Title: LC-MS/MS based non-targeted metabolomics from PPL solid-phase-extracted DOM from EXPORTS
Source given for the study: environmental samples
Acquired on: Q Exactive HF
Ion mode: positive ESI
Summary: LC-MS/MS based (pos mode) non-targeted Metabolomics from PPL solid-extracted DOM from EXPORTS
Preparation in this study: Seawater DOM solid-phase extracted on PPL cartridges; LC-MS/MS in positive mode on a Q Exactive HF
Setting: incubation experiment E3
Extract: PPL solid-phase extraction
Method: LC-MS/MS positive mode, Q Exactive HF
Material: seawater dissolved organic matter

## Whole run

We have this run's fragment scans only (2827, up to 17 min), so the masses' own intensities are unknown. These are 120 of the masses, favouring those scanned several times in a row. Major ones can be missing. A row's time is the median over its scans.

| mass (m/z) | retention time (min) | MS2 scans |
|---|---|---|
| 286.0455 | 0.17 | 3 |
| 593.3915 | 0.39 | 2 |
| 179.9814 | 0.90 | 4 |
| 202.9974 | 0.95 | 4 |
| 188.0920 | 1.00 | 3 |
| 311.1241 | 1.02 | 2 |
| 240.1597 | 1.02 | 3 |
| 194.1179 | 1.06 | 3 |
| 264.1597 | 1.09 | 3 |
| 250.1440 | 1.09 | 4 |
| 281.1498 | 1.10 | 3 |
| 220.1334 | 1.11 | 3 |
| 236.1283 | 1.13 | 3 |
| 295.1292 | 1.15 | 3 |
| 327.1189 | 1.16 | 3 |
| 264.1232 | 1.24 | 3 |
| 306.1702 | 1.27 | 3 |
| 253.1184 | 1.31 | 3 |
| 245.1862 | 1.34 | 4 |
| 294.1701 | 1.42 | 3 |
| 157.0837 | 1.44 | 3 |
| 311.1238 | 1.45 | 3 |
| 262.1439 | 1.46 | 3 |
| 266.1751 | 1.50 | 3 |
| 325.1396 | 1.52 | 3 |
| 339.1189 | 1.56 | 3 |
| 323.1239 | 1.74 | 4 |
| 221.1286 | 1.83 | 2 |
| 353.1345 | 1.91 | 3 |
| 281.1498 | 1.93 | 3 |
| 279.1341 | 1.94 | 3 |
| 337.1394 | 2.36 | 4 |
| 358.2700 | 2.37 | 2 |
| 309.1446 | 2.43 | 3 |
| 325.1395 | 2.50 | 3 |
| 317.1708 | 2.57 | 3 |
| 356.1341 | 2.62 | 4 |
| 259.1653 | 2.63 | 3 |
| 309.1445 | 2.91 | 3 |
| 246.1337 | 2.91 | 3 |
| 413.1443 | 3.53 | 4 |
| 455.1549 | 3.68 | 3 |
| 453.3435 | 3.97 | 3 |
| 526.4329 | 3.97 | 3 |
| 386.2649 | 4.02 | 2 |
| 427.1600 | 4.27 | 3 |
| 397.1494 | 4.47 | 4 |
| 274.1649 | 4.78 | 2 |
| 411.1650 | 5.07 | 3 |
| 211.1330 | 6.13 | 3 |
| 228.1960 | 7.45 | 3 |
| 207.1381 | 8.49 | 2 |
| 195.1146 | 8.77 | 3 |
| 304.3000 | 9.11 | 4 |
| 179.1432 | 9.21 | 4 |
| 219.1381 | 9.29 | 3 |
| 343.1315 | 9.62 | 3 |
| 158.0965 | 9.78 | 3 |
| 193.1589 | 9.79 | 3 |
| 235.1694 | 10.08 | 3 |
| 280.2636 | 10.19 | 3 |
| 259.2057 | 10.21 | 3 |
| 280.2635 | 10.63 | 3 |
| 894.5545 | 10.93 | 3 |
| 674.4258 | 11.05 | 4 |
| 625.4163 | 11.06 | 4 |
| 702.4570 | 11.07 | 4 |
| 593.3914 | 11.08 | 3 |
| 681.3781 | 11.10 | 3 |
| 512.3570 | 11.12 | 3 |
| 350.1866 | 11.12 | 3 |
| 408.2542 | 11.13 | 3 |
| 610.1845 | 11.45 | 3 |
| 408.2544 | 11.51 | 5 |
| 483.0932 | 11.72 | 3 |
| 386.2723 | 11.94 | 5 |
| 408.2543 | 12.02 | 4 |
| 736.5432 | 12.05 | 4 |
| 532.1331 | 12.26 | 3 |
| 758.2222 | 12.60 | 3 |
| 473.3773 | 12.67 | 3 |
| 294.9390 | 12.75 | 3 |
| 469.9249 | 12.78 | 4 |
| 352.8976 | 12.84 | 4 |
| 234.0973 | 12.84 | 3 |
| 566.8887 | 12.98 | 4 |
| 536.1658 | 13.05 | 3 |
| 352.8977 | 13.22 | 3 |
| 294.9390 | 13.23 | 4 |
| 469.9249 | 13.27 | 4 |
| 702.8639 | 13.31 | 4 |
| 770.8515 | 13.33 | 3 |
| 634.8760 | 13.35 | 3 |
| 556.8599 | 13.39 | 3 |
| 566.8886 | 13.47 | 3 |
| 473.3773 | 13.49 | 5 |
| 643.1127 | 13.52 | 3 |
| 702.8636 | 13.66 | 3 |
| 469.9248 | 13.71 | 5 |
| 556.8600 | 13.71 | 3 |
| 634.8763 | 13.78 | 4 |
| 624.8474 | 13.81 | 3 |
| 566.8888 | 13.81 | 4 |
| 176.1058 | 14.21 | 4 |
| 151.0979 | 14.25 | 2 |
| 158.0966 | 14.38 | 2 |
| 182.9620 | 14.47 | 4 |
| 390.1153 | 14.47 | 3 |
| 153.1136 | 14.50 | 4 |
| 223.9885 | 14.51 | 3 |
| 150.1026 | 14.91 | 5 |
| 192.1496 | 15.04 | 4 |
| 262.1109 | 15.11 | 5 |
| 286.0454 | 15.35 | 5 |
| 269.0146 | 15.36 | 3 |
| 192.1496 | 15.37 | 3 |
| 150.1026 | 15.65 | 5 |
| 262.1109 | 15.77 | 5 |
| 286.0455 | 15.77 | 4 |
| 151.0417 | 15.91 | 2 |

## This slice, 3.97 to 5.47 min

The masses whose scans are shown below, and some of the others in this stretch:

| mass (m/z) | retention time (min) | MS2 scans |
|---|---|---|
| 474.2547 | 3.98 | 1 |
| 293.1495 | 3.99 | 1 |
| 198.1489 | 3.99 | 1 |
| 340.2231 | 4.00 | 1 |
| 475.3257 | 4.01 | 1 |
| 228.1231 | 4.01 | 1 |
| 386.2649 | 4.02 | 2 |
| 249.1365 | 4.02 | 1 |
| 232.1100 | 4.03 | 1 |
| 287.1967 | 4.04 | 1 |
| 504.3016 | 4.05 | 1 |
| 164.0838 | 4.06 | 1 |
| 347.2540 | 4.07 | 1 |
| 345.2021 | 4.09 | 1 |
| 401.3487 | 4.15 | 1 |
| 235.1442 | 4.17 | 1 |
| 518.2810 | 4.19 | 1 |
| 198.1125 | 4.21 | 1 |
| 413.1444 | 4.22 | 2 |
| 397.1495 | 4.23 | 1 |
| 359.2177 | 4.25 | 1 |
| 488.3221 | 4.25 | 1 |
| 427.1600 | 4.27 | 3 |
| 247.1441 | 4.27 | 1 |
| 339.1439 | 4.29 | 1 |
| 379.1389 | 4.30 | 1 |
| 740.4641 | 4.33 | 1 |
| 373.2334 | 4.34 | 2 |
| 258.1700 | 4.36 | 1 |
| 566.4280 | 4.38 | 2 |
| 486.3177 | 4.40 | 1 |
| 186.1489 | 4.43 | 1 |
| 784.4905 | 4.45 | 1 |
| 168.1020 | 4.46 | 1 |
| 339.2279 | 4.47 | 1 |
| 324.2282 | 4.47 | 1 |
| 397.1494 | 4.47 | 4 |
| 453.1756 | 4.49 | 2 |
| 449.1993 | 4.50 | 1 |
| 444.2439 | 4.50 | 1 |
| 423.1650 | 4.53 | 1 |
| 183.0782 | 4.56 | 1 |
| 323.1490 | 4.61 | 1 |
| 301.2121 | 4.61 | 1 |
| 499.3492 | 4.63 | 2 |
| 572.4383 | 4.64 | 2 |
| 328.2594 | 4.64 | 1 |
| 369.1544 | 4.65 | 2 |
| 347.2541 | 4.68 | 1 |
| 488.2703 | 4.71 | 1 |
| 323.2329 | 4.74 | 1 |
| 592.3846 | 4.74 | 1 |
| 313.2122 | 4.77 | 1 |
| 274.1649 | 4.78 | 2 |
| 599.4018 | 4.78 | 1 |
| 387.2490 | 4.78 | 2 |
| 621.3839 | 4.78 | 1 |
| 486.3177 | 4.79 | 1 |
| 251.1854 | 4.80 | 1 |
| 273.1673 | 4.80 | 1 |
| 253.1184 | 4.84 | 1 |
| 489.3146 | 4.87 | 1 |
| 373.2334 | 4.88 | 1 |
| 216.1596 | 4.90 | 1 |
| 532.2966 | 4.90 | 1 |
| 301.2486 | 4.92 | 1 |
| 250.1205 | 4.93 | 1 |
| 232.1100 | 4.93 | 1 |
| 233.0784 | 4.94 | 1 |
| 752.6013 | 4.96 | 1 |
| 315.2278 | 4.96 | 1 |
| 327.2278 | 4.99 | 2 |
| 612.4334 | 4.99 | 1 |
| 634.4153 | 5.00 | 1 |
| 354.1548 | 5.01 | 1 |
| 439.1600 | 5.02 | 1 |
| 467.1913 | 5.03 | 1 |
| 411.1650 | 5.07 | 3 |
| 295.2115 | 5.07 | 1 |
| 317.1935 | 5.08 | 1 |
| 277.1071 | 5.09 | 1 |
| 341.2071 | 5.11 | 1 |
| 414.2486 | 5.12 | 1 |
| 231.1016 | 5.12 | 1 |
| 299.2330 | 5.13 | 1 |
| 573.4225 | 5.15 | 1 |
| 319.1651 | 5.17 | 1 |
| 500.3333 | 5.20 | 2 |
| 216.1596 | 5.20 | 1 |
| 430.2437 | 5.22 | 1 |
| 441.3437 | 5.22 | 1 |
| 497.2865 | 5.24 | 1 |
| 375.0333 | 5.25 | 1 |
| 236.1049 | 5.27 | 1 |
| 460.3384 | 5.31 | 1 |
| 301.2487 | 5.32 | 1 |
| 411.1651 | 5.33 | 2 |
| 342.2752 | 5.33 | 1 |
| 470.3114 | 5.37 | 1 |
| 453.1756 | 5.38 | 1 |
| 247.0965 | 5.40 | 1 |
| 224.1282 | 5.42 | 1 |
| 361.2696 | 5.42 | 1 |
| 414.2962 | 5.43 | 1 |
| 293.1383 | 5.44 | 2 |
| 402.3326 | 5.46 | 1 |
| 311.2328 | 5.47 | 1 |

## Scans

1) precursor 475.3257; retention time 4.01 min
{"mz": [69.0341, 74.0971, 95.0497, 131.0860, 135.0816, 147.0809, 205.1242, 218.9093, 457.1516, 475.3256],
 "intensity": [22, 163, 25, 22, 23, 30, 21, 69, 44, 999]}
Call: Ion C24H44N4NaO4+, likely [M+Na]+ of C24H44N4O4; structure open. Another ion of the same compound would help confirm this. Estimated probability 0.79.
Peak formulas, by exact mass: m/z 69.0341 C4H5O+ | m/z 74.0971 C4H12N+ | m/z 95.0497 C6H7O+ | m/z 131.0860 C10H11+ | m/z 135.0816 C9H11O+ | m/z 147.0809 C10H11O+ | m/z 475.3256 precursor

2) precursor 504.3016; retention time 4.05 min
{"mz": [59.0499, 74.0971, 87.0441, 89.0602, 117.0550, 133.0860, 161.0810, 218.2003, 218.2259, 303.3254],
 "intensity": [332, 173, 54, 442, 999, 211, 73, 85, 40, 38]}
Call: [M+NH4]+ of C21H42O12, probably COC(=O)COCCOCCOCCOCCOCCOCCOCCOCCOCCO. Estimated probability 0.77. Likely class: Carboxylic acids and derivatives.
Peak formulas, by exact mass: m/z 59.0499 C3H7O+ | m/z 87.0441 C4H7O2+ | m/z 89.0602 C4H9O2+ (piece *CCOCCO) | m/z 117.0550 C5H9O3+ | m/z 133.0860 C6H13O3+ (piece *CCOCCOCCO) | m/z 161.0810 C7H13O4+
Chance of each structure for C21H42O12 [M+NH4]+: COC(=O)COCCOCCOCCOCCOCCOCCOCCOCCOCCO, p=0.77 | something else, p=0.23

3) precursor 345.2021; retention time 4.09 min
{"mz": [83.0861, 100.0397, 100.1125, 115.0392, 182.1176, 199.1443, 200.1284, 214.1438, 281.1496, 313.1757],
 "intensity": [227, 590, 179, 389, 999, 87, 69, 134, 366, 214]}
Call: [M+H]+ of C16H28N2O6, probably COC(=O)CCC(=O)NCCCCCCNC(=O)CCC(=O)OC. Estimated probability 0.70.
Peak formulas, by exact mass: m/z 83.0861 C6H11+ | m/z 100.0397 C4H6NO2+ | m/z 100.1125 C6H14N+ | m/z 115.0392 C5H7O3+ (piece *C(=O)CCC(=O)OC) | m/z 182.1176 C10H16NO2+ | m/z 199.1443 C10H19N2O2+ | m/z 200.1284 C10H18NO3+ (piece *CCCCCNC(=O)CCC(=O)OC) | m/z 214.1438 C11H20NO3+ (piece *CCCCCCNC(=O)CCC(=O)OC) | m/z 281.1496 C14H21N2O4+
Chance of each structure for C16H28N2O6 [M+H]+: COC(=O)CCC(=O)NCCCCCCNC(=O)CCC(=O)OC, p=0.70 | something else, p=0.30

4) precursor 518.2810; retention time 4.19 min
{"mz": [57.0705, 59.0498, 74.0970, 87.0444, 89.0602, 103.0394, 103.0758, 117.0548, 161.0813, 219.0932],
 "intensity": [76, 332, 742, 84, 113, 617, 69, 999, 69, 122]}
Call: Ion formula probably C21H44NO13+. This spectrum alone may not be enough to confirm it. Estimated probability 0.76.
Peak formulas, by exact mass: m/z 57.0705 C4H9+ | m/z 59.0498 C3H7O+ | m/z 87.0444 C4H7O2+ | m/z 89.0602 C4H9O2+ | m/z 103.0394 C4H7O3+ | m/z 103.0758 C5H11O2+ | m/z 117.0548 C5H9O3+ | m/z 161.0813 C7H13O4+

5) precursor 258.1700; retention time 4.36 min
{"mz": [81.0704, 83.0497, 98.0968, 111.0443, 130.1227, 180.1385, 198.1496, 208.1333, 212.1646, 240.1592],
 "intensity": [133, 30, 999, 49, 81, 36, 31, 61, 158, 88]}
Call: Ion C13H24NO4+, likely [M+H]+ of C13H23NO4; structure open. Estimated probability 0.89.
Peak formulas, by exact mass: m/z 81.0704 C6H9+ | m/z 98.0968 C6H12N+ | m/z 111.0443 C6H7O2+ | m/z 130.1227 C7H16NO+ | m/z 208.1333 C12H18NO2+ | m/z 212.1646 C12H22NO2+ | m/z 240.1592 C13H22NO3+
Chance of each structure for C13H23NO4 [M+H]+: 6-[[(1S,2S)-2-methoxycyclohexyl]amino]-6-oxohexanoic acid, COC1CCCCC1NC(=O)CCCCC(=O)O, p=0.39 | COC1CC(NC(=O)CCCCC(=O)O)C1(C)C, p=0.07 | something else, p=0.54

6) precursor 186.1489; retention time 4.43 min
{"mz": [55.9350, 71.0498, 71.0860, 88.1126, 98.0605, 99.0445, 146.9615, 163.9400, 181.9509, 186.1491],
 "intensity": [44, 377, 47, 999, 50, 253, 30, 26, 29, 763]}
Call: Ion C10H20NO2+, likely [M+H]+ of C10H19NO2; structure open. Estimated probability 0.96.
Peak formulas, by exact mass: m/z 71.0498 C4H7O+ | m/z 71.0860 C5H11+ | m/z 88.1126 C5H14N+ | m/z 98.0605 C5H8NO+ | m/z 99.0445 C5H7O2+ | m/z 186.1491 precursor
Chance of each structure for C10H19NO2 [M+H]+: N-(2-methylbutyl)-4-oxopentanamide, CCC(C)CNC(=O)CCC(C)=O, p=0.24 | 4-oxo-N-pentylpentanamide, CCCCCNC(=O)CCC(C)=O, p=0.05 | something else, p=0.71

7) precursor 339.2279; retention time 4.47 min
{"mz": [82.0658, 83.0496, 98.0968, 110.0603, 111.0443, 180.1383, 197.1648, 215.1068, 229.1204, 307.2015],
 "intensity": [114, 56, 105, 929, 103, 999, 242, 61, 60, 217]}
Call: Ion C18H31N2O4+, likely [M+H]+ of C18H30N2O4; structure open. Estimated probability 0.86.
Peak formulas, by exact mass: m/z 82.0658 C5H8N+ | m/z 83.0496 C5H7O+ | m/z 98.0968 C6H12N+ | m/z 110.0603 C6H8NO+ | m/z 111.0443 C6H7O2+ | m/z 180.1383 C11H18NO+ | m/z 197.1648 C11H21N2O+

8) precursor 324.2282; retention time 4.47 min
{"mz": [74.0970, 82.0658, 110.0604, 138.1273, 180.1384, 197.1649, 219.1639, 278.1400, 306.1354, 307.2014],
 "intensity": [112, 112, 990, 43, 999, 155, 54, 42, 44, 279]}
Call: Ion formula C17H30N3O3+; adduct and structure open. Estimated probability 0.97.
Peak formulas, by exact mass: m/z 74.0970 C4H12N+ | m/z 82.0658 C5H8N+ | m/z 110.0604 C6H8NO+ | m/z 138.1273 C9H16N+ | m/z 180.1384 C11H18NO+ | m/z 197.1649 C11H21N2O+

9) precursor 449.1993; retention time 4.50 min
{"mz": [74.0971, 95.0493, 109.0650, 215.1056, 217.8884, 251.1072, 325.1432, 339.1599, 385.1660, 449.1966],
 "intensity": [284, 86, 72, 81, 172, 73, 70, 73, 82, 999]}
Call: Fragments with one fitting formula: 109.0650 C7H9O+, 95.0493 C6H7O+, 74.0971 C4H12N+. No formula scored well. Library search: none.

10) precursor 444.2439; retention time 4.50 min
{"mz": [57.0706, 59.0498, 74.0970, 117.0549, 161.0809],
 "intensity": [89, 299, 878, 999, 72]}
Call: Ranked ion formulas (unconfirmed): C18H38NO11+, score 0.69. Under C18H38NO11+: fragment formulas: 161.0809 C7H13O4+, 117.0549 C5H9O3+, 59.0498 C3H7O+, 57.0706 C4H9+. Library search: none.

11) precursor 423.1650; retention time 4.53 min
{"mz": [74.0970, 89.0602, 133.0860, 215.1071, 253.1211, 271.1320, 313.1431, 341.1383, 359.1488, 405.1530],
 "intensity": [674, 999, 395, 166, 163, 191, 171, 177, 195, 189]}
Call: Ion C21H27O9+, likely [M+H]+ of C21H26O9; structure open. Estimated probability 0.98.
Peak formulas, by exact mass: m/z 89.0602 C4H9O2+ | m/z 133.0860 C6H13O3+ | m/z 215.1071 C14H15O2+
Chance of each structure for C21H26O9 [M+H]+: COC1C(=O)OC2OC34C(=O)OC5CC(C(C)(C)C)C21C53CC1OC(=O)C(C)C14O, p=0.09 | CC1=CC(=O)C(O)C2(C)C1CC1OC(=O)C(OC=O)C3C(C)C(O)C4(O)OCC13C42, p=0.08 | COC(=O)C12OCC34C(CC5C(C)=CC(=O)CC5(C)C3C(O)C1O)OC(=O)C(O)C24 (in silico), p=0.05 | something else, p=0.78

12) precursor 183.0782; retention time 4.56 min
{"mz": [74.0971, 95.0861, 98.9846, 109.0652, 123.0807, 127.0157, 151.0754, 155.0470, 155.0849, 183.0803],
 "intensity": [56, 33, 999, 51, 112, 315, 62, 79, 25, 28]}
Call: [M+H]+ of C6H15O4P; best candidate, uncertain: Triethyl phosphate, CCOP(=O)(OCC)OCC. This spectrum alone may not be enough to confirm it. Estimated probability 0.66.
Peak formulas, by exact mass: m/z 98.9846 H4O4P+ | m/z 127.0157 C2H8O4P+ | m/z 155.0470 C4H12O4P+ | m/z 183.0803 precursor
Chance of each structure for C6H15O4P [M+H]+: Triethyl phosphate, CCOP(=O)(OCC)OCC, p=0.66 | something else, p=0.34

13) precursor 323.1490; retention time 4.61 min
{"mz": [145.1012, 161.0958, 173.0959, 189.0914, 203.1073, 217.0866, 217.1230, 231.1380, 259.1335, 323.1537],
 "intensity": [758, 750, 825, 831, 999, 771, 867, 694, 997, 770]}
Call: Ion C17H23O6+, likely [M+H]+ of C17H22O6; structure open. Estimated probability 0.86.
Peak formulas, by exact mass: m/z 145.1012 C11H13+ | m/z 161.0958 C11H13O+ | m/z 173.0959 C12H13O+ | m/z 189.0914 C12H13O2+ | m/z 203.1073 C13H15O2+ | m/z 217.0866 C13H13O3+ | m/z 217.1230 C14H17O2+ | m/z 231.1380 C15H19O2+ | m/z 259.1335 C16H19O3+ | m/z 323.1537 precursor

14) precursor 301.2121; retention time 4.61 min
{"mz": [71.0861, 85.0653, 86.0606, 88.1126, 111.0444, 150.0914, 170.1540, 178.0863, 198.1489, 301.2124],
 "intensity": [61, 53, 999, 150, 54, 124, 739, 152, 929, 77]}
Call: Ion formula C15H29N2O4+; adduct and structure open. Estimated probability 1.00. Likely class: Carboxylic acids and derivatives.
Peak formulas, by exact mass: m/z 71.0861 C5H11+ | m/z 85.0653 C5H9O+ | m/z 86.0606 C4H8NO+ | m/z 88.1126 C5H14N+ | m/z 111.0444 C6H7O2+ | m/z 150.0914 C9H12NO+ | m/z 170.1540 C10H20NO+ | m/z 198.1489 C11H20NO2+ | m/z 301.2124 precursor

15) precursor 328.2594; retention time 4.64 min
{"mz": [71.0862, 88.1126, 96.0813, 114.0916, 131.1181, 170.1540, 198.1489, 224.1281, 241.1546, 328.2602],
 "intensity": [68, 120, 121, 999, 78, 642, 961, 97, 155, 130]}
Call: Ion formula C17H34N3O3+; adduct and structure open. Estimated probability 0.99.
Peak formulas, by exact mass: m/z 71.0862 C5H11+ | m/z 88.1126 C5H14N+ | m/z 96.0813 C6H10N+ | m/z 114.0916 C6H12NO+ | m/z 131.1181 C6H15N2O+ | m/z 170.1540 C10H20NO+ | m/z 198.1489 C11H20NO2+ | m/z 241.1546 C12H21N2O3+ | m/z 328.2602 precursor

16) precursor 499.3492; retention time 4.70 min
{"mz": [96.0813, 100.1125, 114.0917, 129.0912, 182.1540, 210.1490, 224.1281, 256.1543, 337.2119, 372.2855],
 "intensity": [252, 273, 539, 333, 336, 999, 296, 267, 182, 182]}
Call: Ion C25H47N4O6+, likely [M+H]+ of C25H46N4O6; structure open. Estimated probability 1.00. Likely class: Fatty Acyls.
Peak formulas, by exact mass: m/z 96.0813 C6H10N+ | m/z 100.1125 C6H14N+ | m/z 114.0917 C6H12NO+ | m/z 129.0912 C7H13O2+ | m/z 182.1540 C11H20NO+ | m/z 210.1490 C12H20NO2+ | m/z 224.1281 C12H18NO3+ | m/z 256.1543 C13H22NO4+

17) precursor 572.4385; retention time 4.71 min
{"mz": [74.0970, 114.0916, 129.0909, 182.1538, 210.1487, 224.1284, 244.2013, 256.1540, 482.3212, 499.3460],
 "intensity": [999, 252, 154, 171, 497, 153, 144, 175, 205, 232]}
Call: Fragments with one fitting formula: 129.0909 C7H13O2+, 114.0916 C6H12NO+, 74.0970 C4H12N+. No formula scored well. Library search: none.

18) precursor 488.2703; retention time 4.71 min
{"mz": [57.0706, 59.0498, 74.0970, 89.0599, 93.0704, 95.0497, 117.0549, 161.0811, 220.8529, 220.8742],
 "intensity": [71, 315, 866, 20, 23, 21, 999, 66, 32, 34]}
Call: Ion formula probably C20H42NO12+. Estimated probability 0.72.
Peak formulas, by exact mass: m/z 57.0706 C4H9+ | m/z 59.0498 C3H7O+ | m/z 117.0549 C5H9O3+ | m/z 161.0811 C7H13O4+

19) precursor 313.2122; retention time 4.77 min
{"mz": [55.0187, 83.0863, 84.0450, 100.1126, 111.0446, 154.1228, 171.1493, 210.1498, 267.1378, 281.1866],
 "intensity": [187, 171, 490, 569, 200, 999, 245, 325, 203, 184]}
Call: Ion C16H29N2O4+, likely [M+H]+ of C16H28N2O4; structure open. Estimated probability 0.89.
Peak formulas, by exact mass: m/z 55.0187 C3H3O+ | m/z 83.0863 C6H11+ | m/z 84.0450 C4H6NO+ | m/z 100.1126 C6H14N+ | m/z 111.0446 C6H7O2+ | m/z 154.1228 C9H16NO+ | m/z 171.1493 C9H19N2O+ | m/z 210.1498 C12H20NO2+ | m/z 281.1866 C15H25N2O3+

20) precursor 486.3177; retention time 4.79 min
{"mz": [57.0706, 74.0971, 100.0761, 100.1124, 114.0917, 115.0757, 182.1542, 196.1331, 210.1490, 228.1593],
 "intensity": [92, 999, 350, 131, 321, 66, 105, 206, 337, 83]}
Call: Tentatively O=C(O)CCCCCNC(=O)CCCCCNC(=O)CCCCCNC(=O)CCCCC(=O)O or a related isomer (C24H43N3O7, [M+H]+). Estimated probability 0.50.
Peak formulas, by exact mass: m/z 57.0706 C4H9+ | m/z 74.0971 C4H12N+ | m/z 100.0761 C5H10NO+ | m/z 100.1124 C6H14N+ | m/z 114.0917 C6H12NO+ | m/z 115.0757 C6H11O2+ | m/z 182.1542 C11H20NO+ | m/z 196.1331 C11H18NO2+ | m/z 210.1490 C12H20NO2+ | m/z 228.1593 C12H22NO3+
Chance of each structure for C24H43N3O7 [M+H]+: O=C(O)CCCCCNC(=O)CCCCCNC(=O)CCCCCNC(=O)CCCCC(=O)O, p=0.14 | something else, p=0.86

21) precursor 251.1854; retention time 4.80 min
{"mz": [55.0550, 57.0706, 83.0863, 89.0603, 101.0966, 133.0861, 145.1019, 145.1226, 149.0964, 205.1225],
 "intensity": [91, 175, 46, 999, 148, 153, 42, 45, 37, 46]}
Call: [M+H]+ of C12H26O5; best candidate, uncertain: Tetraethyleneglycol monobutyl ether, CCCCOCCOCCOCCOCCO. Estimated probability 0.68. Likely class: Organooxygen compounds.
Peak formulas, by exact mass: m/z 55.0550 C4H7+ | m/z 57.0706 C4H9+ | m/z 83.0863 C6H11+ | m/z 89.0603 C4H9O2+ | m/z 101.0966 C6H13O+ | m/z 133.0861 C6H13O3+ | m/z 145.1226 C8H17O2+
Chance of each structure for C12H26O5 [M+H]+: Tetraethyleneglycol monobutyl ether, CCCCOCCOCCOCCOCCO, p=0.68 | something else, p=0.32

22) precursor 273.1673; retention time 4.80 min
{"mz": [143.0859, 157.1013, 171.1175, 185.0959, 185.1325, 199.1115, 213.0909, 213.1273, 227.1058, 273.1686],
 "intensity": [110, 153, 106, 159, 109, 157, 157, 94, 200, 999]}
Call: Elutes with scan 21, and together they fit one molecule, C12H26O5, as [M+H]+ there and [M+Na]+ here. The ion is then C12H26NaO5+.

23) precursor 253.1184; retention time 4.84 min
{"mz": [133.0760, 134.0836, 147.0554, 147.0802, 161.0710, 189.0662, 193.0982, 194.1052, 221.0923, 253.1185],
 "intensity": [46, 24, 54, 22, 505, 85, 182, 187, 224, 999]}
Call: Ion C12H17N2O4+, likely [M+H]+ of C12H16N2O4; structure open. Estimated probability 0.98.
Peak formulas, by exact mass: m/z 133.0760 C8H9N2+ | m/z 147.0554 C8H7N2O+ | m/z 147.0802 C10H11O+ | m/z 161.0710 C9H9N2O+ | m/z 189.0662 C10H9N2O2+ | m/z 193.0982 C10H13N2O2+ | m/z 194.1052 C10H14N2O2+• | m/z 221.0923 C11H13N2O3+ | m/z 253.1185 precursor
Chance of each structure for C12H16N2O4 [M+H]+: methyl 3-[5-(3-methoxy-3-oxopropyl)pyrazin-2-yl]propanoate, COC(=O)CCc1cnc(CCC(=O)OC)cn1, p=0.11 | something else, p=0.89

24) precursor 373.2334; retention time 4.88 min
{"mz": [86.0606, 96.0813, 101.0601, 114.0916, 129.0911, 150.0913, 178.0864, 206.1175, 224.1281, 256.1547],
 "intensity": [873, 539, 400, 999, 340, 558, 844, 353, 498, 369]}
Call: Ion C18H33N2O6+, likely [M+H]+ of C18H32N2O6; structure open. Estimated probability 0.97. Likely class: Carboxylic acids and derivatives.
Peak formulas, by exact mass: m/z 86.0606 C4H8NO+ | m/z 96.0813 C6H10N+ | m/z 101.0601 C5H9O2+ | m/z 114.0916 C6H12NO+ | m/z 129.0911 C7H13O2+ | m/z 150.0913 C9H12NO+ | m/z 178.0864 C10H12NO2+ | m/z 224.1281 C12H18NO3+ | m/z 256.1547 C13H22NO4+

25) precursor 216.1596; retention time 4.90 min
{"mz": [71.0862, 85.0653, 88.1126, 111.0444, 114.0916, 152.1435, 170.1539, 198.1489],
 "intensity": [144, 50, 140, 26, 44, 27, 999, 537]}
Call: Ion C11H22NO3+, likely [M+H]+ of C11H21NO3; structure open. Estimated probability 0.99. Likely class: Fatty Acyls.
Peak formulas, by exact mass: m/z 71.0862 C5H11+ | m/z 85.0653 C5H9O+ | m/z 88.1126 C5H14N+ | m/z 114.0916 C6H12NO+ | m/z 170.1539 C10H20NO+ | m/z 198.1489 C11H20NO2+
Chance of each structure for C11H21NO3 [M+H]+: 6-oxo-6-(pentylamino)hexanoic acid, CCCCCNC(=O)CCCCC(=O)O, p=0.39 | 6-(3-methylbutylamino)-6-oxohexanoic acid, CC(C)CCNC(=O)CCCCC(=O)O, p=0.19 | 6-(2-methylbutylamino)-6-oxohexanoic acid, CCC(C)CNC(=O)CCCCC(=O)O, p=0.09 | something else, p=0.33

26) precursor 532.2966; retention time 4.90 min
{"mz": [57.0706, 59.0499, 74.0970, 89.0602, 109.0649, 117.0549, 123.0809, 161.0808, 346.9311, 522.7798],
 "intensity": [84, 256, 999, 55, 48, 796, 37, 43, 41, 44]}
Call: Ion formula probably C22H46NO13+. Estimated probability 0.76. Likely class: Carboxylic acids and derivatives.
Peak formulas, by exact mass: m/z 57.0706 C4H9+ | m/z 59.0499 C3H7O+ | m/z 89.0602 C4H9O2+ | m/z 109.0649 C7H9O+ | m/z 117.0549 C5H9O3+ | m/z 161.0808 C7H13O4+

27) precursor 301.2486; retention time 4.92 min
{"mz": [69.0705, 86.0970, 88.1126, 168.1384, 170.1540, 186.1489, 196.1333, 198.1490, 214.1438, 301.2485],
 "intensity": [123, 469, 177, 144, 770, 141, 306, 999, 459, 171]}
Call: Ion formula C16H33N2O3+; adduct and structure open. Estimated probability 1.00. Likely class: Fatty Acyls.
Peak formulas, by exact mass: m/z 69.0705 C5H9+ | m/z 86.0970 C5H12N+ | m/z 88.1126 C5H14N+ | m/z 168.1384 C10H18NO+ | m/z 170.1540 C10H20NO+ | m/z 186.1489 C10H20NO2+ | m/z 198.1490 C11H20NO2+ | m/z 214.1438 C11H20NO3+ | m/z 301.2485 precursor

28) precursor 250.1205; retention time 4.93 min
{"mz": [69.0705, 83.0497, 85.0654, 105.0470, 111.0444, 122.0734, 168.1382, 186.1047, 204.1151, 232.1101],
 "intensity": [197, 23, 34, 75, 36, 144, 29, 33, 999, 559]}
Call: Ion C11H21ClNO3+, likely [M+H]+ of C11H20ClNO3; structure open. Estimated probability 0.97. Likely class: Fatty Acyls.
Peak formulas, by exact mass: m/z 69.0705 C5H9+ | m/z 105.0470 C5H10Cl+ | m/z 122.0734 C5H13ClN+ | m/z 204.1151 C10H19ClNO+ | m/z 232.1101 C11H19ClNO2+
Chance of each structure for C11H20ClNO3 [M+H]+: O=C(O)CCCCC(=O)NCCCCCCl (in silico), p=0.21 | something else, p=0.79

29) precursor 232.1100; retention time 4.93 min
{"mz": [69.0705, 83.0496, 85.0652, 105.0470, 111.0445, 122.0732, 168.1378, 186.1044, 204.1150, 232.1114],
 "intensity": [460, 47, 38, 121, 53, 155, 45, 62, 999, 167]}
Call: Elutes with scan 28, and the two masses fit one molecule, C11H20ClNO3, as [M+H]+ there and [M+H-H2O]+ here. That would make the ion C11H19ClNO2+.
Peak formulas, by exact mass: m/z 69.0705 C5H9+ | m/z 83.0496 C5H7O+ | m/z 105.0470 C5H10Cl+ | m/z 111.0445 C6H7O2+ | m/z 122.0732 C5H13ClN+ | m/z 168.1378 C10H18NO+ | m/z 186.1044 C10H17ClN+ | m/z 204.1150 C10H19ClNO+ | m/z 232.1114 precursor

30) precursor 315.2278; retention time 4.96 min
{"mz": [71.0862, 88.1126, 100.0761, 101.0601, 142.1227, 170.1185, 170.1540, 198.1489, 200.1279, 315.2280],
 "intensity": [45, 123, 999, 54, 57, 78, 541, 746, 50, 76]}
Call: Ion C16H31N2O4+, likely [M+H]+ of C16H30N2O4; structure open. Estimated probability 0.97.
Peak formulas, by exact mass: m/z 71.0862 C5H11+ | m/z 88.1126 C5H14N+ | m/z 100.0761 C5H10NO+ | m/z 101.0601 C5H9O2+ | m/z 142.1227 C8H16NO+ | m/z 170.1185 C9H16NO2+ | m/z 170.1540 C10H20NO+ | m/z 198.1489 C11H20NO2+ | m/z 200.1279 C10H18NO3+ | m/z 315.2280 precursor
Chance of each structure for C16H30N2O4 [M+H]+: CCCCCNC(=O)CCCCC(=O)NCCCCC(=O)O (in silico), p=0.11 | something else, p=0.89

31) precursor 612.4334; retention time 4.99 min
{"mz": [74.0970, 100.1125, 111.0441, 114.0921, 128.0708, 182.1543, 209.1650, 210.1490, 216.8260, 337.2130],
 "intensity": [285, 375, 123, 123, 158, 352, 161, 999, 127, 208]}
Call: Ion C31H58N5O7+, likely [M+H]+ of C31H57N5O7; structure open. Estimated probability 0.96. Likely class: Fatty Acyls.
Peak formulas, by exact mass: m/z 74.0970 C4H12N+ | m/z 100.1125 C6H14N+ | m/z 111.0441 C6H7O2+ | m/z 114.0921 C6H12NO+ | m/z 128.0708 C6H10NO2+ | m/z 182.1543 C11H20NO+ | m/z 209.1650 C12H21N2O+ | m/z 210.1490 C12H20NO2+ | m/z 337.2130 C18H29N2O4+

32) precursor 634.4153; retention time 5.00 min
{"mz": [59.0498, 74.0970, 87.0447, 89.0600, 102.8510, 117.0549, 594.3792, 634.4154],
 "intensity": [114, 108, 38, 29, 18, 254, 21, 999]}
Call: Comes out with scan 31, and together they fit one molecule, C31H57N5O7, as [M+H]+ there and [M+Na]+ here. So this ion is probably C31H57N5NaO7+.
Peak formulas, by exact mass: m/z 59.0498 C3H7O+ | m/z 74.0970 C4H12N+ | m/z 87.0447 C4H7O2+ | m/z 117.0549 C5H9O3+ | m/z 634.4154 precursor

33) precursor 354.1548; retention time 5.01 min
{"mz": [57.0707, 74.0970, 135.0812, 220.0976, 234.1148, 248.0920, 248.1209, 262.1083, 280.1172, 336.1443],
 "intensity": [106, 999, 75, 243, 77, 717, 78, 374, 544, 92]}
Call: Ion C17H24NO7+, likely [M+H]+ of C17H23NO7; structure open. Estimated probability 0.83.
Peak formulas, by exact mass: m/z 57.0707 C4H9+ | m/z 74.0970 C4H12N+ | m/z 135.0812 C9H11O+ | m/z 220.0976 C12H14NO3+ | m/z 248.0920 C13H14NO4+ | m/z 262.1083 C14H16NO4+ | m/z 336.1443 C17H22NO6+

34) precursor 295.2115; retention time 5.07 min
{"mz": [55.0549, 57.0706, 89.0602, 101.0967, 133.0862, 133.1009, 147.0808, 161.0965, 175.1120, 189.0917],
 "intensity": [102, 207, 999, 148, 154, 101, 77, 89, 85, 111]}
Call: Ion C14H31O6+, likely [M+H]+ of C14H30O6; structure open. Estimated probability 0.96.
Peak formulas, by exact mass: m/z 55.0549 C4H7+ | m/z 57.0706 C4H9+ | m/z 89.0602 C4H9O2+ | m/z 101.0967 C6H13O+ | m/z 133.0862 C6H13O3+ | m/z 133.1009 C10H13+ | m/z 147.0808 C10H11O+ | m/z 161.0965 C11H13O+
Chance of each structure for C14H30O6 [M+H]+: 2-[2-[2-[2-(2-butoxyethoxy)ethoxy]ethoxy]ethoxy]ethanol, CCCCOCCOCCOCCOCCOCCO, p=0.41 | something else, p=0.59

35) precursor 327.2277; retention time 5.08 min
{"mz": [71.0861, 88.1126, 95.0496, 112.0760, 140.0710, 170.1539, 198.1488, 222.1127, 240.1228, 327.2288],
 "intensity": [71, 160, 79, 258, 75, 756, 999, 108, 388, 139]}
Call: Ion formula C17H31N2O4+; adduct and structure open. Estimated probability 0.99.
Peak formulas, by exact mass: m/z 71.0861 C5H11+ | m/z 88.1126 C5H14N+ | m/z 95.0496 C6H7O+ | m/z 112.0760 C6H10NO+ | m/z 140.0710 C7H10NO2+ | m/z 170.1539 C10H20NO+ | m/z 198.1488 C11H20NO2+ | m/z 240.1228 C12H18NO4+ | m/z 327.2288 precursor

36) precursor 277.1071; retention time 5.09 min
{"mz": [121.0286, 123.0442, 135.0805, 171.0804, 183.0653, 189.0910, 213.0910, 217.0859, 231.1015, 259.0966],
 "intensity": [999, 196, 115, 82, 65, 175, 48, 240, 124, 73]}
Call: Ion C15H17O5+, likely [M+H]+ of C15H16O5; structure open. Estimated probability 0.91.
Peak formulas, by exact mass: m/z 121.0286 C7H5O2+ | m/z 123.0442 C7H7O2+ | m/z 135.0805 C9H11O+ | m/z 171.0804 C12H11O+ | m/z 183.0653 C9H11O4+ | m/z 189.0910 C12H13O2+ | m/z 213.0910 C14H13O2+ | m/z 217.0859 C13H13O3+ | m/z 231.1015 C14H15O3+ | m/z 259.0966 C15H15O4+

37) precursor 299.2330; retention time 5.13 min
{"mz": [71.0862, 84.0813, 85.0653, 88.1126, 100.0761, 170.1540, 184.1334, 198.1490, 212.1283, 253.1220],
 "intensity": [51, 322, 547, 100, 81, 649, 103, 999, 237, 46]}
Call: Ion C16H31N2O3+, likely [M+H]+ of C16H30N2O3; structure open. Estimated probability 0.90.
Peak formulas, by exact mass: m/z 71.0862 C5H11+ | m/z 84.0813 C5H10N+ | m/z 85.0653 C5H9O+ | m/z 88.1126 C5H14N+ | m/z 100.0761 C5H10NO+ | m/z 170.1540 C10H20NO+ | m/z 184.1334 C10H18NO2+ | m/z 198.1490 C11H20NO2+ | m/z 212.1283 C11H18NO3+

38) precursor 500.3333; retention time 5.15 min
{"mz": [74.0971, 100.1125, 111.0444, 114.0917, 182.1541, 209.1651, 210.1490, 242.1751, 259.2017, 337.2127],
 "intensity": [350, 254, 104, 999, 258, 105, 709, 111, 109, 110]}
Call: Ion C25H46N3O7+, likely [M+H]+ of C25H45N3O7; structure open. Estimated probability 0.98. Likely class: Fatty Acyls.
Peak formulas, by exact mass: m/z 74.0971 C4H12N+ | m/z 100.1125 C6H14N+ | m/z 111.0444 C6H7O2+ | m/z 114.0917 C6H12NO+ | m/z 182.1541 C11H20NO+ | m/z 209.1651 C12H21N2O+ | m/z 210.1490 C12H20NO2+ | m/z 242.1751 C13H24NO3+ | m/z 259.2017 C13H27N2O3+ | m/z 337.2127 C18H29N2O4+

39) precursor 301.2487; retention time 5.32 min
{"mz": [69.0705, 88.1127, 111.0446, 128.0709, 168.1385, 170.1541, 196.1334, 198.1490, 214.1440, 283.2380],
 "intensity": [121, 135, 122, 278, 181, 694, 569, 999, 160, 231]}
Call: Ion C16H33N2O3+, likely [M+H]+ of C16H32N2O3; structure open. Estimated probability 0.94. Likely class: Fatty Acyls.
Peak formulas, by exact mass: m/z 69.0705 C5H9+ | m/z 88.1127 C5H14N+ | m/z 111.0446 C6H7O2+ | m/z 128.0709 C6H10NO2+ | m/z 168.1385 C10H18NO+ | m/z 170.1541 C10H20NO+ | m/z 198.1490 C11H20NO2+ | m/z 214.1440 C11H20NO3+ | m/z 283.2380 C16H31N2O2+
Chance of each structure for C16H32N2O3 [M+H]+: CCCCCNC(=O)CCCCC(=O)NCCCCCO (in silico), p=0.18 | something else, p=0.82

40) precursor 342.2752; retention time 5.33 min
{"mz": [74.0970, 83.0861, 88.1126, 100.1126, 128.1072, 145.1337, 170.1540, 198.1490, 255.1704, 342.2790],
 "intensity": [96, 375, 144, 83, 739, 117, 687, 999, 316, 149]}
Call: Ion formula C18H36N3O3+; adduct and structure open. Estimated probability 0.99.
Peak formulas, by exact mass: m/z 74.0970 C4H12N+ | m/z 83.0861 C6H11+ | m/z 88.1126 C5H14N+ | m/z 100.1126 C6H14N+ | m/z 128.1072 C7H14NO+ | m/z 145.1337 C7H17N2O+ | m/z 170.1540 C10H20NO+ | m/z 198.1490 C11H20NO2+ | m/z 255.1704 C13H23N2O3+ | m/z 342.2790 precursor

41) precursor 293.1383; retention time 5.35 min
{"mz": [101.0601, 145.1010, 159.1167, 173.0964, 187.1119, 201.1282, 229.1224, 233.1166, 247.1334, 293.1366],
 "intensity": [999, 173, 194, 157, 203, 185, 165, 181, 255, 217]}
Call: Ion formula C16H21O5+; adduct and structure open. Estimated probability 0.99.
Peak formulas, by exact mass: m/z 101.0601 C5H9O2+ | m/z 145.1010 C11H13+ | m/z 159.1167 C12H15+ | m/z 173.0964 C12H13O+ | m/z 187.1119 C13H15O+ | m/z 201.1282 C14H17O+ | m/z 229.1224 C15H17O2+ | m/z 247.1334 C15H19O3+ | m/z 293.1366 precursor

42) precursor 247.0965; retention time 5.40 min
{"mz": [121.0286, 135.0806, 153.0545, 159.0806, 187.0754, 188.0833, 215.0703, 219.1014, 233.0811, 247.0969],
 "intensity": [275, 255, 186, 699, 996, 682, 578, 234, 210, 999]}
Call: Ion formula C14H15O4+; adduct and structure open. Estimated probability 1.00.
Peak formulas, by exact mass: m/z 121.0286 C7H5O2+ | m/z 135.0806 C9H11O+ | m/z 153.0545 C8H9O3+ | m/z 159.0806 C11H11O+ | m/z 187.0754 C12H11O2+ | m/z 188.0833 C12H12O2+• | m/z 215.0703 C13H11O3+ | m/z 219.1014 C13H15O3+ | m/z 233.0811 C13H13O4+ | m/z 247.0969 precursor

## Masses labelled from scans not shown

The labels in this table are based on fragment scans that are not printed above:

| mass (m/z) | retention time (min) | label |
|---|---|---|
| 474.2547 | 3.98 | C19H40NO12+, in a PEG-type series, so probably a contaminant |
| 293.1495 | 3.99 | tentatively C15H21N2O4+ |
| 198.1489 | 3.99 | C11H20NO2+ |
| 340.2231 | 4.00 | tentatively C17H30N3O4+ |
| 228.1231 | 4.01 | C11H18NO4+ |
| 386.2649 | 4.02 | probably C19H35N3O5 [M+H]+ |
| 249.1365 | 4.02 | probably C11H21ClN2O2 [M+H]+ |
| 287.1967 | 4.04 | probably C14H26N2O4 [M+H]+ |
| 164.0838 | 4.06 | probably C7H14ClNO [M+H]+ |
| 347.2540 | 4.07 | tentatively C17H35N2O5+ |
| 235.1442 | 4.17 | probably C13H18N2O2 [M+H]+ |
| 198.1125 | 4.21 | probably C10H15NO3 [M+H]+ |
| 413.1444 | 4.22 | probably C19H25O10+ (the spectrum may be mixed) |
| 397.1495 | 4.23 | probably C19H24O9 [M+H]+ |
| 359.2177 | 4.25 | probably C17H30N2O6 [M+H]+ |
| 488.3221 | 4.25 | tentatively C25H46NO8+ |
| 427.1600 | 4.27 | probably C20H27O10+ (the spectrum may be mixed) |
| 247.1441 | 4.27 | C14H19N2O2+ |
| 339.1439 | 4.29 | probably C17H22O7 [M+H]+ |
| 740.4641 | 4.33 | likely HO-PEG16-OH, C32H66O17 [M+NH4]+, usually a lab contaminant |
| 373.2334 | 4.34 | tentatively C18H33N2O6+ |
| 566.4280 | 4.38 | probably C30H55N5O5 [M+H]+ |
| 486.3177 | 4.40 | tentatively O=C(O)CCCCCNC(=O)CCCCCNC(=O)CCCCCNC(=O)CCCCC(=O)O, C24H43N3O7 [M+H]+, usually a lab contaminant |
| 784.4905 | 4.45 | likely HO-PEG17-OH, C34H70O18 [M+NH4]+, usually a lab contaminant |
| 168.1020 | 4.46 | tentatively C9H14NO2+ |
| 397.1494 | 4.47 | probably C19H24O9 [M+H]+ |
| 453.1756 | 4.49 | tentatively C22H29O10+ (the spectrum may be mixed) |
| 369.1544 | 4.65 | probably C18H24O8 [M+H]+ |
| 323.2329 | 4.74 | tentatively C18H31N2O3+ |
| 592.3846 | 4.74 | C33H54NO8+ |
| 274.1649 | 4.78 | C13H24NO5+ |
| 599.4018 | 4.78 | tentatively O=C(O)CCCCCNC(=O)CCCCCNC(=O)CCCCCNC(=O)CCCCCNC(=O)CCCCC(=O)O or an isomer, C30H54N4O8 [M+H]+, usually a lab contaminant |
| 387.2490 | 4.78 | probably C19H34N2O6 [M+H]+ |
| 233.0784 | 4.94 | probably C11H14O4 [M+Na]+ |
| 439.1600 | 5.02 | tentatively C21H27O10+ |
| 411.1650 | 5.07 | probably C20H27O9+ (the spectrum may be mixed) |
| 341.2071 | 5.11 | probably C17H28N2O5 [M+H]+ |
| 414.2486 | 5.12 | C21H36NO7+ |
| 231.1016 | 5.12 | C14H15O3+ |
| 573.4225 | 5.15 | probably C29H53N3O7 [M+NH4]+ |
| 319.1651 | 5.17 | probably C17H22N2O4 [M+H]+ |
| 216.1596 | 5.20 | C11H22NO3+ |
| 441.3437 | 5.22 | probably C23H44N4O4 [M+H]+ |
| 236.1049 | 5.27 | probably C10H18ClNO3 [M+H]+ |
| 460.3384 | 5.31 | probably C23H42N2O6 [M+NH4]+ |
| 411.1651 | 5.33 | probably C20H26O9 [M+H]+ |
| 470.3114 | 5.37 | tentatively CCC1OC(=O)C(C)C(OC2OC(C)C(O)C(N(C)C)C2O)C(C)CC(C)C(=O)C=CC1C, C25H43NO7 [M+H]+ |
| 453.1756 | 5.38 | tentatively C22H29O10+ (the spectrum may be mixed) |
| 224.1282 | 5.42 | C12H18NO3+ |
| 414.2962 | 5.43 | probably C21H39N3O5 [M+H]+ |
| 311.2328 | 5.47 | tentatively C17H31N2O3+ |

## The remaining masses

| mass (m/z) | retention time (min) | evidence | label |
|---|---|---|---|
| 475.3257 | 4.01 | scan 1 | probably C24H44N4O4 [M+Na]+ |
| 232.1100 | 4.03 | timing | probably [M+H-NH3]+ of the molecule that gives 249.1365 (C11H21ClN2O2) |
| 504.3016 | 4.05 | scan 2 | likely COC(=O)COCCOCCOCCOCCOCCOCCOCCOCCOCCO, C21H42O12 [M+NH4]+, usually a lab contaminant |
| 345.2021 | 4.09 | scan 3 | likely COC(=O)CCC(=O)NCCCCCCNC(=O)CCC(=O)OC, C16H28N2O6 [M+H]+, usually a lab contaminant |
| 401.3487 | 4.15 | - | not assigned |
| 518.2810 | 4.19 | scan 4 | tentatively C21H44NO13+, in a PEG-type series, so probably a contaminant |
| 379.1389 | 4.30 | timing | probably [M+H-H2O]+ of the molecule that gives 397.1495 (C19H24O9) |
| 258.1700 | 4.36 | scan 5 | probably C13H23NO4 [M+H]+ |
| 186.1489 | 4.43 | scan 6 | probably C10H19NO2 [M+H]+ |
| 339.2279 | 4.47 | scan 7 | probably C18H30N2O4 [M+H]+ |
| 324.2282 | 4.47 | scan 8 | C17H30N3O3+ |
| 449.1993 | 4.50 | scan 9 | not assigned |
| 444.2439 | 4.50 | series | likely an ethoxylated polymer, in a series 44.026 Da apart in neutral mass |
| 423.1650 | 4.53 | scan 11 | probably C21H26O9 [M+H]+ |
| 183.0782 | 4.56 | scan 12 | tentatively Triethyl phosphate, C6H15O4P [M+H]+, usually a lab contaminant |
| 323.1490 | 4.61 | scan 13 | probably C17H22O6 [M+H]+ |
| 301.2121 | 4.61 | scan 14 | C15H29N2O4+ |
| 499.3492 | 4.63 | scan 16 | probably C25H46N4O6 [M+H]+ |
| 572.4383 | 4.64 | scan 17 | not assigned |
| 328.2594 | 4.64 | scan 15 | C17H34N3O3+ |
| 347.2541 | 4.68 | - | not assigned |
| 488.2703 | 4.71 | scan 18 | tentatively C20H42NO12+, in a PEG-type series, so probably a contaminant |
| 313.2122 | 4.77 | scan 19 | probably C16H28N2O4 [M+H]+ |
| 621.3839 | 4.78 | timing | probably [M+Na]+ of the molecule that gives 599.4018 (C30H54N4O8), usually a lab contaminant |
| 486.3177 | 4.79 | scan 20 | tentatively O=C(O)CCCCCNC(=O)CCCCCNC(=O)CCCCCNC(=O)CCCCC(=O)O or an isomer, C24H43N3O7 [M+H]+, usually a lab contaminant |
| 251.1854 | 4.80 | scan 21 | tentatively Tetraethyleneglycol monobutyl ether, C12H26O5 [M+H]+, usually a lab contaminant |
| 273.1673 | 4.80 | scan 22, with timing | probably [M+Na]+ of the molecule that gives 251.1854 (tentatively Tetraethyleneglycol monobutyl ether), usually a lab contaminant |
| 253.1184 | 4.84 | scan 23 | probably C12H16N2O4 [M+H]+ |
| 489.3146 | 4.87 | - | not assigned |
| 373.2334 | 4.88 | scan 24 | probably C18H32N2O6 [M+H]+ |
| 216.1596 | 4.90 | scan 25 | probably C11H21NO3 [M+H]+ |
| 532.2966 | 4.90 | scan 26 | tentatively C22H46NO13+, in a PEG-type series, so probably a contaminant |
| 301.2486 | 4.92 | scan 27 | C16H33N2O3+ |
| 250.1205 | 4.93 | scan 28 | probably C11H20ClNO3 [M+H]+ |
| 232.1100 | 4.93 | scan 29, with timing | probably [M+H-H2O]+ of the molecule that gives 250.1205 (C11H20ClNO3) |
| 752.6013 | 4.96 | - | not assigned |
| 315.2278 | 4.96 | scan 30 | probably C16H30N2O4 [M+H]+ |
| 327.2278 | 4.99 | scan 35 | C17H31N2O4+ |
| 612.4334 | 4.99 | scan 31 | probably C31H57N5O7 [M+H]+ |
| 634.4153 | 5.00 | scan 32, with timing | probably [M+Na]+ of the molecule that gives 612.4334 (C31H57N5O7) |
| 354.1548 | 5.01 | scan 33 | probably C17H23NO7 [M+H]+ |
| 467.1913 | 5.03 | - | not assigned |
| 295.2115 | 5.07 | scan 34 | probably C14H30O6 [M+H]+ |
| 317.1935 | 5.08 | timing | probably [M+Na]+ of the molecule that gives 295.2115 (C14H30O6) |
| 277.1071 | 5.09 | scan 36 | probably C15H16O5 [M+H]+ |
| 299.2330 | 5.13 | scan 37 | probably C16H30N2O3 [M+H]+ |
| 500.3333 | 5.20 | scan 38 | probably C25H45N3O7 [M+H]+ |
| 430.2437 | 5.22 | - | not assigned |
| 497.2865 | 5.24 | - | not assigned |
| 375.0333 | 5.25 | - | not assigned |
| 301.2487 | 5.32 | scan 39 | probably C16H32N2O3 [M+H]+ |
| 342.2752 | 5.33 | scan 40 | C18H36N3O3+ |
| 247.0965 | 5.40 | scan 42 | C14H15O4+ |
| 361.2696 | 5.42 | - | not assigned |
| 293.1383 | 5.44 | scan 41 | C16H21O5+ |
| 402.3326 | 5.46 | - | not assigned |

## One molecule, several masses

- At 4.02 min, 2 masses probably come from one molecule, C11H21ClN2O2: 249.1365 [M+H]+ and 232.1100 [M+H-NH3]+.
- At 4.23 min, 2 masses probably come from one molecule, C19H24O9: 397.1495 [M+H]+ and 379.1389 [M+H-H2O]+.
- At 4.78 min, 2 masses probably come from one molecule, tentatively O=C(O)CCCCCNC(=O)CCCCCNC(=O)CCCCCNC(=O)CCCCCNC(=O)CCCCC(=O)O or an isomer (C30H54N4O8), usually a lab contaminant: 599.4018 [M+H]+ and 621.3839 [M+Na]+.
- At 4.80 min, 2 masses probably come from one molecule, tentatively Tetraethyleneglycol monobutyl ether (C12H26O5), usually a lab contaminant: 251.1854 [M+H]+ and 273.1673 [M+Na]+.
- At 4.93 min, 2 masses probably come from one molecule, C11H20ClNO3: 250.1205 [M+H]+ and 232.1100 [M+H-H2O]+.
- At 4.99 min, 2 masses probably come from one molecule, C31H57N5O7: 612.4334 [M+H]+ and 634.4153 [M+Na]+.
- At 5.07 min, 2 masses probably come from one molecule, C14H30O6: 295.2115 [M+H]+ and 317.1935 [M+Na]+.